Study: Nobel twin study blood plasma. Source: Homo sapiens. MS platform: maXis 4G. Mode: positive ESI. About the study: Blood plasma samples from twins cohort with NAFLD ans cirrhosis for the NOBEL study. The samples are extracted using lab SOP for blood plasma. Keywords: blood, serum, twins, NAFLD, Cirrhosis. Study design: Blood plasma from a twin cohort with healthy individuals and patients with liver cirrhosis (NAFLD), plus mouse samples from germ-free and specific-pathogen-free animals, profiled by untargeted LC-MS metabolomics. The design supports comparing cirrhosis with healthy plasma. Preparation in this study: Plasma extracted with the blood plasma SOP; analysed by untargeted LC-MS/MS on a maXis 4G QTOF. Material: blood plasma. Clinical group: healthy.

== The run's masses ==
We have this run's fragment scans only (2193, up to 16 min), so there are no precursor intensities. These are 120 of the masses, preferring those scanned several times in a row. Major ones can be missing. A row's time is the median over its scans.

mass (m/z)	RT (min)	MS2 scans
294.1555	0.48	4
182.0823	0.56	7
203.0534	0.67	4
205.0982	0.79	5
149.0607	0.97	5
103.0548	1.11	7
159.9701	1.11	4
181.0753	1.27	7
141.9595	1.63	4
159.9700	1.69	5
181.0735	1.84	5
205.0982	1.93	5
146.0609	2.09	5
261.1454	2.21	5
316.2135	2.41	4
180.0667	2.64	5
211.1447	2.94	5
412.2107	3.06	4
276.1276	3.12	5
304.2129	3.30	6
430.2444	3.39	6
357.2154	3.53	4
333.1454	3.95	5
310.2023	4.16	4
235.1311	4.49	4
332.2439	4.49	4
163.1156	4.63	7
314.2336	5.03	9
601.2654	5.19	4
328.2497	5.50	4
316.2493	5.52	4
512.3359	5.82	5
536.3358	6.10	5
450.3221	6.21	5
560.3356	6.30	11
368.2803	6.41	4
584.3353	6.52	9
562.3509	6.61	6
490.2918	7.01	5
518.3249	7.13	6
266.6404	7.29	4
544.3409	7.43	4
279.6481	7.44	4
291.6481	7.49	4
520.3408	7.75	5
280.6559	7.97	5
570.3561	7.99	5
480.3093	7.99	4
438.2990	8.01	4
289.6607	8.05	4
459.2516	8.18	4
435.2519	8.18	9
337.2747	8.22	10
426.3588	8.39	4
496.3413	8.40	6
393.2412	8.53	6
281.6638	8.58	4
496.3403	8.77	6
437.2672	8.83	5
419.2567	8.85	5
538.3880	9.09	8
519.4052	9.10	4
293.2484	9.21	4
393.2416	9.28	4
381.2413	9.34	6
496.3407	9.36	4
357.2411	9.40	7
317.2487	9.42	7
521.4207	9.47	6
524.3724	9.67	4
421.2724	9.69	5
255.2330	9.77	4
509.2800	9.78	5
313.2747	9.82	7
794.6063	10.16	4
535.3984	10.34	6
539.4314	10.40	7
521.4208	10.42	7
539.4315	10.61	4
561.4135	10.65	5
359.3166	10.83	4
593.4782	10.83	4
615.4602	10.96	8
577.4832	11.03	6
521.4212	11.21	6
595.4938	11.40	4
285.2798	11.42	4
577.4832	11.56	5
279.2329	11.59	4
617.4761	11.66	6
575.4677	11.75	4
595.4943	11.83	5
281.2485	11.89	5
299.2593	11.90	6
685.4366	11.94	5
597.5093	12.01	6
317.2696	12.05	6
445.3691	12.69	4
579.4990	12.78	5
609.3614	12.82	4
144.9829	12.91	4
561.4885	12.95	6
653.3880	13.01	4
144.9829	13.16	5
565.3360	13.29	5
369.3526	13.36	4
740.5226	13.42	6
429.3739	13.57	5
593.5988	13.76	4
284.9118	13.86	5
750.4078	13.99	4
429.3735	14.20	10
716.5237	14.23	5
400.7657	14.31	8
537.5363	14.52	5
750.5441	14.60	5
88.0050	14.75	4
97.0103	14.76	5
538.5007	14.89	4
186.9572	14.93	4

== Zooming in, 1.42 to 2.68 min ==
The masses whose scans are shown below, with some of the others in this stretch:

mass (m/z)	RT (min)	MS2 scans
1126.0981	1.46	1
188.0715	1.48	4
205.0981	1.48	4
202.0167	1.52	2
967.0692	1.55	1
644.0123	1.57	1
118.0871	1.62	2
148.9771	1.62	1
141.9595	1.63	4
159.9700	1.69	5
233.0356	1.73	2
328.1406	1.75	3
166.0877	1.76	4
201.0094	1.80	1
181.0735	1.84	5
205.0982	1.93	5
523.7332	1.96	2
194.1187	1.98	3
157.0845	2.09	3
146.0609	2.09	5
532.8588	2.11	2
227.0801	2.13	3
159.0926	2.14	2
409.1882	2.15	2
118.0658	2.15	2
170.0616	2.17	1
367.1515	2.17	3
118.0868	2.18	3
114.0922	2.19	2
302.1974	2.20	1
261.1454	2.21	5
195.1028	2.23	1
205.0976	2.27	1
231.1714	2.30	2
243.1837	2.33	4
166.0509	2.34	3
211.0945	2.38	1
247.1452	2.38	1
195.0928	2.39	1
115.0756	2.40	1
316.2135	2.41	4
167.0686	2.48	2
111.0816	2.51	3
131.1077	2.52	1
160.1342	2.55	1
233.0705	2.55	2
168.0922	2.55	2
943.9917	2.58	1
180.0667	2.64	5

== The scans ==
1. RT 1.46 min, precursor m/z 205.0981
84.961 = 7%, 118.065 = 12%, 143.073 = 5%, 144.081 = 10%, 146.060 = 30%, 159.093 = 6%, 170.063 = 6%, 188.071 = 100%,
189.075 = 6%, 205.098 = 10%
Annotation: Losses: H3N (ammonia) to 188.071. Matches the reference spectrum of Tryptophan. Formula C11H12N2O2, ion [M+H]+, structure NC(Cc1c[nH]c2ccccc12)C(=O)O. The spectrum does not separate it from O=C(O)CNCc1c[nH]c2ccccc12. (Organoheterocyclic compounds / Indoles and derivatives)

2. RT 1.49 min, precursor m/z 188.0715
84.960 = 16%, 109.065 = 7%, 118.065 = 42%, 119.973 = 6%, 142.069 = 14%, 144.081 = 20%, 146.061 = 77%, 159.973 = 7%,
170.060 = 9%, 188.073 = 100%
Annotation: Appears at about the same time as scan 1, and together they fit one molecule, C11H12N2O2, as [M+H]+ there and [M+H-NH3]+ here. From this scan alone: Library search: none. No confident formula. Precursor loses C2H2O to 146.061. Small ions: 109.065 C7H9O+.

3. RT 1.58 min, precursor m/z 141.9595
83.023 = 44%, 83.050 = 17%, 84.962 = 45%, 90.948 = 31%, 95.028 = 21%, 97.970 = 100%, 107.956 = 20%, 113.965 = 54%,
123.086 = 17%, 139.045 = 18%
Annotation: Reads as inorganic or metal-containing ion. This scan alone may not settle the call. Confidence 0.78.

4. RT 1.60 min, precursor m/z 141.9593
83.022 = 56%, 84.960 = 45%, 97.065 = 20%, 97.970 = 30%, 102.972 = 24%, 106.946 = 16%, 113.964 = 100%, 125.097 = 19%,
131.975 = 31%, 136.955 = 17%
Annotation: Reads as inorganic or metal-containing ion. This scan alone may not settle the call. Confidence 0.70.

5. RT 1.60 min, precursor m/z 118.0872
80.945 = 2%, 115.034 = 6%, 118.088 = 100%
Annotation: Ion formula probably C5H12NO2+. This scan alone may not settle the call.

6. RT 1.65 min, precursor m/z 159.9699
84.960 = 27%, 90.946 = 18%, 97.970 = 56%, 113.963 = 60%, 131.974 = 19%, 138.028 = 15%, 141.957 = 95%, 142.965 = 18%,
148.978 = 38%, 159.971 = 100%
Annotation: Reads as inorganic or metal-containing ion. Confidence 0.80.

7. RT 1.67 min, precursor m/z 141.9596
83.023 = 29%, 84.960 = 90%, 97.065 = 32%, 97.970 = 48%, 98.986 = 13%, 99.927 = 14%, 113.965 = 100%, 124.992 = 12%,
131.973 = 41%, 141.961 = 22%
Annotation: Reads as inorganic or metal-containing ion. Confidence 0.65.

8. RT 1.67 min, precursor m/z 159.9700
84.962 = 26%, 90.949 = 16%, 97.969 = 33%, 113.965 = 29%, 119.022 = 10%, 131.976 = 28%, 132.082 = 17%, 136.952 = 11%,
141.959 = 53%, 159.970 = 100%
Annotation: Peaks explained: 131.976 C3H2NO3S+, 113.965 C3NO2S+, 97.969 C3NOS+. Ion formula probably C4H2NO4S+.

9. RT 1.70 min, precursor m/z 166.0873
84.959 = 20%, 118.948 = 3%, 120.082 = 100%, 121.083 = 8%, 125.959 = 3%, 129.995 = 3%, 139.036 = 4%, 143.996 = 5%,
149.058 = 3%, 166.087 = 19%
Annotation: Ion formula probably C9H12NO2+. This scan alone may not settle the call.

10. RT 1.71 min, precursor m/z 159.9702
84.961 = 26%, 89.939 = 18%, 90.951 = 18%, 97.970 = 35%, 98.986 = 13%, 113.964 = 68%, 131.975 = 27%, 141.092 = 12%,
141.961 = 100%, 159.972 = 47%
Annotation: The ion is C4H2NO4S+. This scan alone may not settle the call.

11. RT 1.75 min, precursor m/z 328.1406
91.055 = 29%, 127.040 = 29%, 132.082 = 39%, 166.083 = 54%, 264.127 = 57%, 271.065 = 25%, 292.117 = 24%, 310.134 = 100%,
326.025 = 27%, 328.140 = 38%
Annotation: The ion is C15H22NO7+. This scan alone may not settle the call.

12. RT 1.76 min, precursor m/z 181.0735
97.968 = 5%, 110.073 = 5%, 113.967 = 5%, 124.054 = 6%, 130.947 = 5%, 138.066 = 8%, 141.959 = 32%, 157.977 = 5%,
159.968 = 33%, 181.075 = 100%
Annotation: Reads as inorganic or metal-containing ion. This scan alone may not settle the call. Confidence 0.78.

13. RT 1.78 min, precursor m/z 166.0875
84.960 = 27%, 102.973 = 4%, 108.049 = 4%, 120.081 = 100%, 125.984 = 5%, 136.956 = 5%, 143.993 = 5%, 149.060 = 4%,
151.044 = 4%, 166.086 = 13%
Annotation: Likely Phenylalanine, NC(Cc1ccccc1)C(=O)O (C9H11NO2, [M+H]+). This scan alone may not settle the call. Confidence 0.82.
Structure candidates for C9H11NO2 [M+H]+, most likely first:
  82% Phenylalanine, NC(Cc1ccccc1)C(=O)O
  18% something else

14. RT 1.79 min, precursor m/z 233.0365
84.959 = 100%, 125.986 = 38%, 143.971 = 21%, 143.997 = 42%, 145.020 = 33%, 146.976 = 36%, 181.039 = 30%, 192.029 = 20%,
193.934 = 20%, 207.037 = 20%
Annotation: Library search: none. No confident formula.

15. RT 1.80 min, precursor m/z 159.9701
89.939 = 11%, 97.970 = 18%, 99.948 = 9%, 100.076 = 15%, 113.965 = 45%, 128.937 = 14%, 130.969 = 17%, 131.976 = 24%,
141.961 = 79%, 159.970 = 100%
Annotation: Assigned ions: 141.961 C4NO3S+, 131.976 C3H2NO3S+, 113.965 C3NO2S+, 97.970 C3NOS+. The ion is C4H2NO4S+. Confidence 0.93.

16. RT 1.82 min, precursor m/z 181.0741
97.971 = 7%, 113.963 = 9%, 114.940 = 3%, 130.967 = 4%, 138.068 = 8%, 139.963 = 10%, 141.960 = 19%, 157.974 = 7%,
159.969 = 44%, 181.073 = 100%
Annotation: Reads as inorganic or metal-containing ion. Confidence 0.80.

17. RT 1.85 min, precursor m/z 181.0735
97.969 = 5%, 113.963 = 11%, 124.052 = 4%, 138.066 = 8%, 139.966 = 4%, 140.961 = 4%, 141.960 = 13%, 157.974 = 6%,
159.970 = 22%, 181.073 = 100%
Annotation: Reads as inorganic or metal-containing ion. This scan alone may not settle the call. Confidence 0.78.

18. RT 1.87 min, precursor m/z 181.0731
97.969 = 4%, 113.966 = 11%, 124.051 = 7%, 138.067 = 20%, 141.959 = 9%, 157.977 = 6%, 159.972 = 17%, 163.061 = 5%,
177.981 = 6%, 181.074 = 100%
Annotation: The ion is C7H9N4O2+. This scan alone may not settle the call.

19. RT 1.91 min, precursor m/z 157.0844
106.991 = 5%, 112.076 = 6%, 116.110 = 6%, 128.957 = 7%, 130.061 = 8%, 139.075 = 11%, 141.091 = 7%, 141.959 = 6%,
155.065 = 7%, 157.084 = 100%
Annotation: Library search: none. No confident formula. Precursor loses H2O to 139.075.

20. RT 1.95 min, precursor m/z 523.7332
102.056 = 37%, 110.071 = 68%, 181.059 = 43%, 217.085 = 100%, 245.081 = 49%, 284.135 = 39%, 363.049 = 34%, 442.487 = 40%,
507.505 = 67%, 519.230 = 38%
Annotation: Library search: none. No confident formula. Small ions: 102.056 C4H8NO2+.

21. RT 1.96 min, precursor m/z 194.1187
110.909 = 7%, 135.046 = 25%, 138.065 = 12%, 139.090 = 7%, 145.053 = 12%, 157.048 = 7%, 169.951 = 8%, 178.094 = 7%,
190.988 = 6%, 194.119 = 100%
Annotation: The ion is C11H16NO2+. This scan alone may not settle the call.

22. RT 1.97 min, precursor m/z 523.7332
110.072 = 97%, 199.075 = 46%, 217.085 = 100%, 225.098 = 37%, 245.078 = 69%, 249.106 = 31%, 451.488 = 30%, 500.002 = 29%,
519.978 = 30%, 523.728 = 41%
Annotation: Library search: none. No confident formula. Small ions: 110.072 C5H8N3+.

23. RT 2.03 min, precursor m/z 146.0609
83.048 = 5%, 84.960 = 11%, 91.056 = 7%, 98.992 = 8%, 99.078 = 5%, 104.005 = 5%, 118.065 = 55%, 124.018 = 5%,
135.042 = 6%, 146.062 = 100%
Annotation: The ion is C9H8NO+. This scan alone may not settle the call. Confidence 0.96.

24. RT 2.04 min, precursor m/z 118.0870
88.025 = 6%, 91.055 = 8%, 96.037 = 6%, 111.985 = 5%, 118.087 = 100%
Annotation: Ion formula probably C5H12NO2+. This scan alone may not settle the call.

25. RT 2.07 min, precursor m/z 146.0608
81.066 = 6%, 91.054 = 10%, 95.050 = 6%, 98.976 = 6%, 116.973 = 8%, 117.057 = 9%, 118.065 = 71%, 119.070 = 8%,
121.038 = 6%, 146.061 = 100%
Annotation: The ion is C9H8NO+. This scan alone may not settle the call. Confidence 0.96.

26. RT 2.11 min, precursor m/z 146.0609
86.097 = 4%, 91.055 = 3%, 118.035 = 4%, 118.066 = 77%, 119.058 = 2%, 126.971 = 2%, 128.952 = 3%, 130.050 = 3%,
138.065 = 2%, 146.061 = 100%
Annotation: The ion is C9H8NO+. This scan alone may not settle the call. Confidence 0.95.

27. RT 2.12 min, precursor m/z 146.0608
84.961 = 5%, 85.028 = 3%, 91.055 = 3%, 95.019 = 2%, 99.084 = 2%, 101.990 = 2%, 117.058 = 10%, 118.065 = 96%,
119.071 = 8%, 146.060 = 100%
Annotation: The ion is C9H8NO+. This scan alone may not settle the call. Confidence 0.98.

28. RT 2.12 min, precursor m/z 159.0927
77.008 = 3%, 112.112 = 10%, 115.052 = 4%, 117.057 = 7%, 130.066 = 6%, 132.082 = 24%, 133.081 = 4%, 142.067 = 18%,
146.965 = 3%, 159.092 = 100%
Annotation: The ion is C10H11N2+. This scan alone may not settle the call.

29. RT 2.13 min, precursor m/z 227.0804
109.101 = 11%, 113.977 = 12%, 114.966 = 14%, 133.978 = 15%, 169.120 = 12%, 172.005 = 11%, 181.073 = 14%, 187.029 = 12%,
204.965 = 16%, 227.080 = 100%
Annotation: The ion is C11H12N2NaO2+. This ion alone may not settle the call. Some main peaks are unassigned, so the spectrum may be mixed.

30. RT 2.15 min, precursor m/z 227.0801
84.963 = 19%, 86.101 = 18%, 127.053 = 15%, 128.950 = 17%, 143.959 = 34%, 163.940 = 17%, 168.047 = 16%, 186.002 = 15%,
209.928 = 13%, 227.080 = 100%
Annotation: Ion formula probably C11H12N2NaO2+. This ion alone may not settle the call. Some main peaks are unassigned, so the spectrum may be mixed.

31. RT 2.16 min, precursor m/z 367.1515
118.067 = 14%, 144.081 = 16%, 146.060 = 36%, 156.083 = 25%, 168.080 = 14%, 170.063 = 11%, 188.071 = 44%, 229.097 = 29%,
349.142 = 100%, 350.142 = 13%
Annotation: Assigned product ions: 349.142 C17H21N2O6+, 229.097 C13H13N2O2+, 146.060 C9H8NO+, 144.081 C10H10N+, 118.067 C8H8N+. Likely 1-beta-D-Glucopyranosyl-L-tryptophan, NC(Cc1cn(C2OC(CO)C(O)C(O)C2O)c2ccccc12)C(=O)O or a close isomer (C17H22N2O7, [M+H]+). Confidence 0.80.

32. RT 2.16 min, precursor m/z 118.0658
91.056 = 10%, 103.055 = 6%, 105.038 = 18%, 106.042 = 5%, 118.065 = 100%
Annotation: The ion is C8H8N+. This scan alone may not settle the call.

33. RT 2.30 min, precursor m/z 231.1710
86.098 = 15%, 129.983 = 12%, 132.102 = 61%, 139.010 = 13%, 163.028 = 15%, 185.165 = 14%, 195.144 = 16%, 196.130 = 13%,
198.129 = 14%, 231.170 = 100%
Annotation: Ion formula probably C11H23N2O3+.

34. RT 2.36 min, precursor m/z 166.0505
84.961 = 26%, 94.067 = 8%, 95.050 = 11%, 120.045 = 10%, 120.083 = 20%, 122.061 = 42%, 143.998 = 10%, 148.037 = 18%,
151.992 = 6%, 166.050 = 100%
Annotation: Assigned ions: 122.061 C7H8NO+, 120.045 C7H6NO+, 95.050 C6H7O+. Ion C8H8NO3+, likely [M+H]+ of C8H7NO3; structure open.

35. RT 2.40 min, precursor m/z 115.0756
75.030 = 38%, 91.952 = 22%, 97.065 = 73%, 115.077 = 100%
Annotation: Ion C6H11O2+, likely [M+H]+ of C6H10O2; structure open. Confidence 0.85.
Structure candidates for C6H10O2 [M+H]+, most likely first:
  27% Gamma-Caprolactone, CCC1CCC(=O)O1
  73% something else

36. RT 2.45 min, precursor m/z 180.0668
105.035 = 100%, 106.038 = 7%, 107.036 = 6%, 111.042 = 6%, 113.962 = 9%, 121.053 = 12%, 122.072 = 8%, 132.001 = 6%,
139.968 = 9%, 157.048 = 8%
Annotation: Likely Hippuric acid, O=C(O)CNC(=O)c1ccccc1 (C9H9NO3, [M+H]+). This scan alone may not settle the call. Confidence 0.73.
Structure candidates for C9H9NO3 [M+H]+, most likely first:
  73% Hippuric acid, O=C(O)CNC(=O)c1ccccc1
  27% something else

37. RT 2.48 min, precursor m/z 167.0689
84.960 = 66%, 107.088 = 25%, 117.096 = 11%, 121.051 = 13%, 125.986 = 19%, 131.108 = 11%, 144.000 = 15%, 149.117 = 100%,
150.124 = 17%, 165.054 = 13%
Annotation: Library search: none. No confident formula.

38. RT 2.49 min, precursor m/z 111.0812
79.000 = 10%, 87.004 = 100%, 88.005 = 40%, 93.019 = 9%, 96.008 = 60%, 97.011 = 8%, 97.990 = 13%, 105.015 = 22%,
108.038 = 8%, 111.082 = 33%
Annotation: Ion formula probably C7H11O+. This scan alone may not settle the call. Some main peaks are unassigned, so the spectrum may be mixed.

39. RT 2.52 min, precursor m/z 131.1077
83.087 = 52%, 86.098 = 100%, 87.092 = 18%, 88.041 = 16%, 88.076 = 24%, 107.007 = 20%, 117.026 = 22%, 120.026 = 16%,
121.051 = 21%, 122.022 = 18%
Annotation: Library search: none. No confident formula. Small ions: 88.076 C4H10NO+, 86.098 C5H12N+.

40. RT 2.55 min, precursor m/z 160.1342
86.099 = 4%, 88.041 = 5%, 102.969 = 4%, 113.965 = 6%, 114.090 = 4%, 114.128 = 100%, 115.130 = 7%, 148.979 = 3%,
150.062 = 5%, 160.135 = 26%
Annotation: The ion is C8H18NO2+. Confidence 0.94. Class: Carboxylic acids and derivatives. This scan alone may not settle the call.

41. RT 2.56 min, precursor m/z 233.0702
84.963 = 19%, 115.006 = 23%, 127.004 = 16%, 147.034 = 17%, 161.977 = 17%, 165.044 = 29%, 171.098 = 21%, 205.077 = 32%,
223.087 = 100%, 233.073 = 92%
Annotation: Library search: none. No confident formula.

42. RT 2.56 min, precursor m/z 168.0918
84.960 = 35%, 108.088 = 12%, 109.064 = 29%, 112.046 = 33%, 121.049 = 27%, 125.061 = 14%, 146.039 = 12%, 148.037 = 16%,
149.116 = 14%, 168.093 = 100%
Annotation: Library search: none. No confident formula. Small ions: 125.061 C7H9O2+.

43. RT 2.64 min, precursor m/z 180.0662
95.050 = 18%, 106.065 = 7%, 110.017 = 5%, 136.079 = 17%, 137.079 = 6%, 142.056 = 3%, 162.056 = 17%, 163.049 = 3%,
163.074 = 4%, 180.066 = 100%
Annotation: Peaks explained: 162.056 C9H8NO2+, 106.065 C7H8N+, 95.050 C6H7O+. Ion C9H10NO3+, likely [M+H]+ of C9H9NO3; structure open.

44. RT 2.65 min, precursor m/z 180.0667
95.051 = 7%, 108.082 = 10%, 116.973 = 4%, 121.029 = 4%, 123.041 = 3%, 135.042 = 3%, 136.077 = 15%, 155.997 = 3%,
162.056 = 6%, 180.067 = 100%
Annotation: The ion is C9H10NO3+. This scan alone may not settle the call.

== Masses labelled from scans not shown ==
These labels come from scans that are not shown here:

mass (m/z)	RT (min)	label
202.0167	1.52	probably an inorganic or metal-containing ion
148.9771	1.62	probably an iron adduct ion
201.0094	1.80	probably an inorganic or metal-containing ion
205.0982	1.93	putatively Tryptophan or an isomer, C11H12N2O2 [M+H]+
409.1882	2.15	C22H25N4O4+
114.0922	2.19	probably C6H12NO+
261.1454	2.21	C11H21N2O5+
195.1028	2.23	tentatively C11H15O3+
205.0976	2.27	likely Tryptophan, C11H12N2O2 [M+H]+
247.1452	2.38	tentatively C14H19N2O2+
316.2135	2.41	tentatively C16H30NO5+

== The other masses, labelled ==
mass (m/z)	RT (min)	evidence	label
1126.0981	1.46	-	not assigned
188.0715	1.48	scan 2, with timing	probably [M+H-NH3]+ of the molecule that gives 205.0981 (putatively Tryptophan or an isomer)
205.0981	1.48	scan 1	putatively Tryptophan or an isomer, C11H12N2O2 [M+H]+
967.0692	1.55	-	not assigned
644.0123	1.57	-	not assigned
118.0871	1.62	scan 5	tentatively C5H12NO2+
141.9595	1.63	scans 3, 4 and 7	probably an inorganic or metal-containing ion
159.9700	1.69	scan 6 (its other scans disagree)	probably an inorganic or metal-containing ion
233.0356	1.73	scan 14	not assigned
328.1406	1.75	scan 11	probably C15H22NO7+
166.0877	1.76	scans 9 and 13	likely Phenylalanine, C9H11NO2 [M+H]+
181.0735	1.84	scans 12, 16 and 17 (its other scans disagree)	probably an inorganic or metal-containing ion
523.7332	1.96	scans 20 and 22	not assigned
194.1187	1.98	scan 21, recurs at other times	probably C11H16NO2+ (perhaps background, or a peak's tail)
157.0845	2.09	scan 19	not assigned
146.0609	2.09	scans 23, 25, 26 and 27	probably C9H8NO+
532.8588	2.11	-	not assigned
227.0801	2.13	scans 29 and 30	probably C11H12N2NaO2+ (the spectrum may be mixed)
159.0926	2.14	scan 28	probably C10H11N2+
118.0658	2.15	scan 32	probably C8H8N+
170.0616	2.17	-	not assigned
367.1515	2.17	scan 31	likely 1-beta-D-Glucopyranosyl-L-tryptophan or an isomer, C17H22N2O7 [M+H]+
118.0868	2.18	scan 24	tentatively C5H12NO2+
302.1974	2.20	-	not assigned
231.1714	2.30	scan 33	tentatively C11H23N2O3+
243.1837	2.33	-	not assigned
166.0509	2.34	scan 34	probably C8H7NO3 [M+H]+
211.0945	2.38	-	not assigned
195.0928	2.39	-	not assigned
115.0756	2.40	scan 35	probably C6H10O2 [M+H]+
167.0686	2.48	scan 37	not assigned
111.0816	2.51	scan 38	tentatively C7H11O+ (the spectrum may be mixed)
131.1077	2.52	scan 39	not assigned
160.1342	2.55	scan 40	probably C8H18NO2+
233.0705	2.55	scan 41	not assigned
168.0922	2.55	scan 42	not assigned
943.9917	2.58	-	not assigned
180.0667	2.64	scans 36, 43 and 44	likely Hippuric acid, C9H9NO3 [M+H]+

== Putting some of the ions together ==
- At 1.48 min, 2 masses probably come from one molecule, putatively Tryptophan or an isomer (C11H12N2O2): 205.0981 [M+H]+ and 188.0715 [M+H-NH3]+.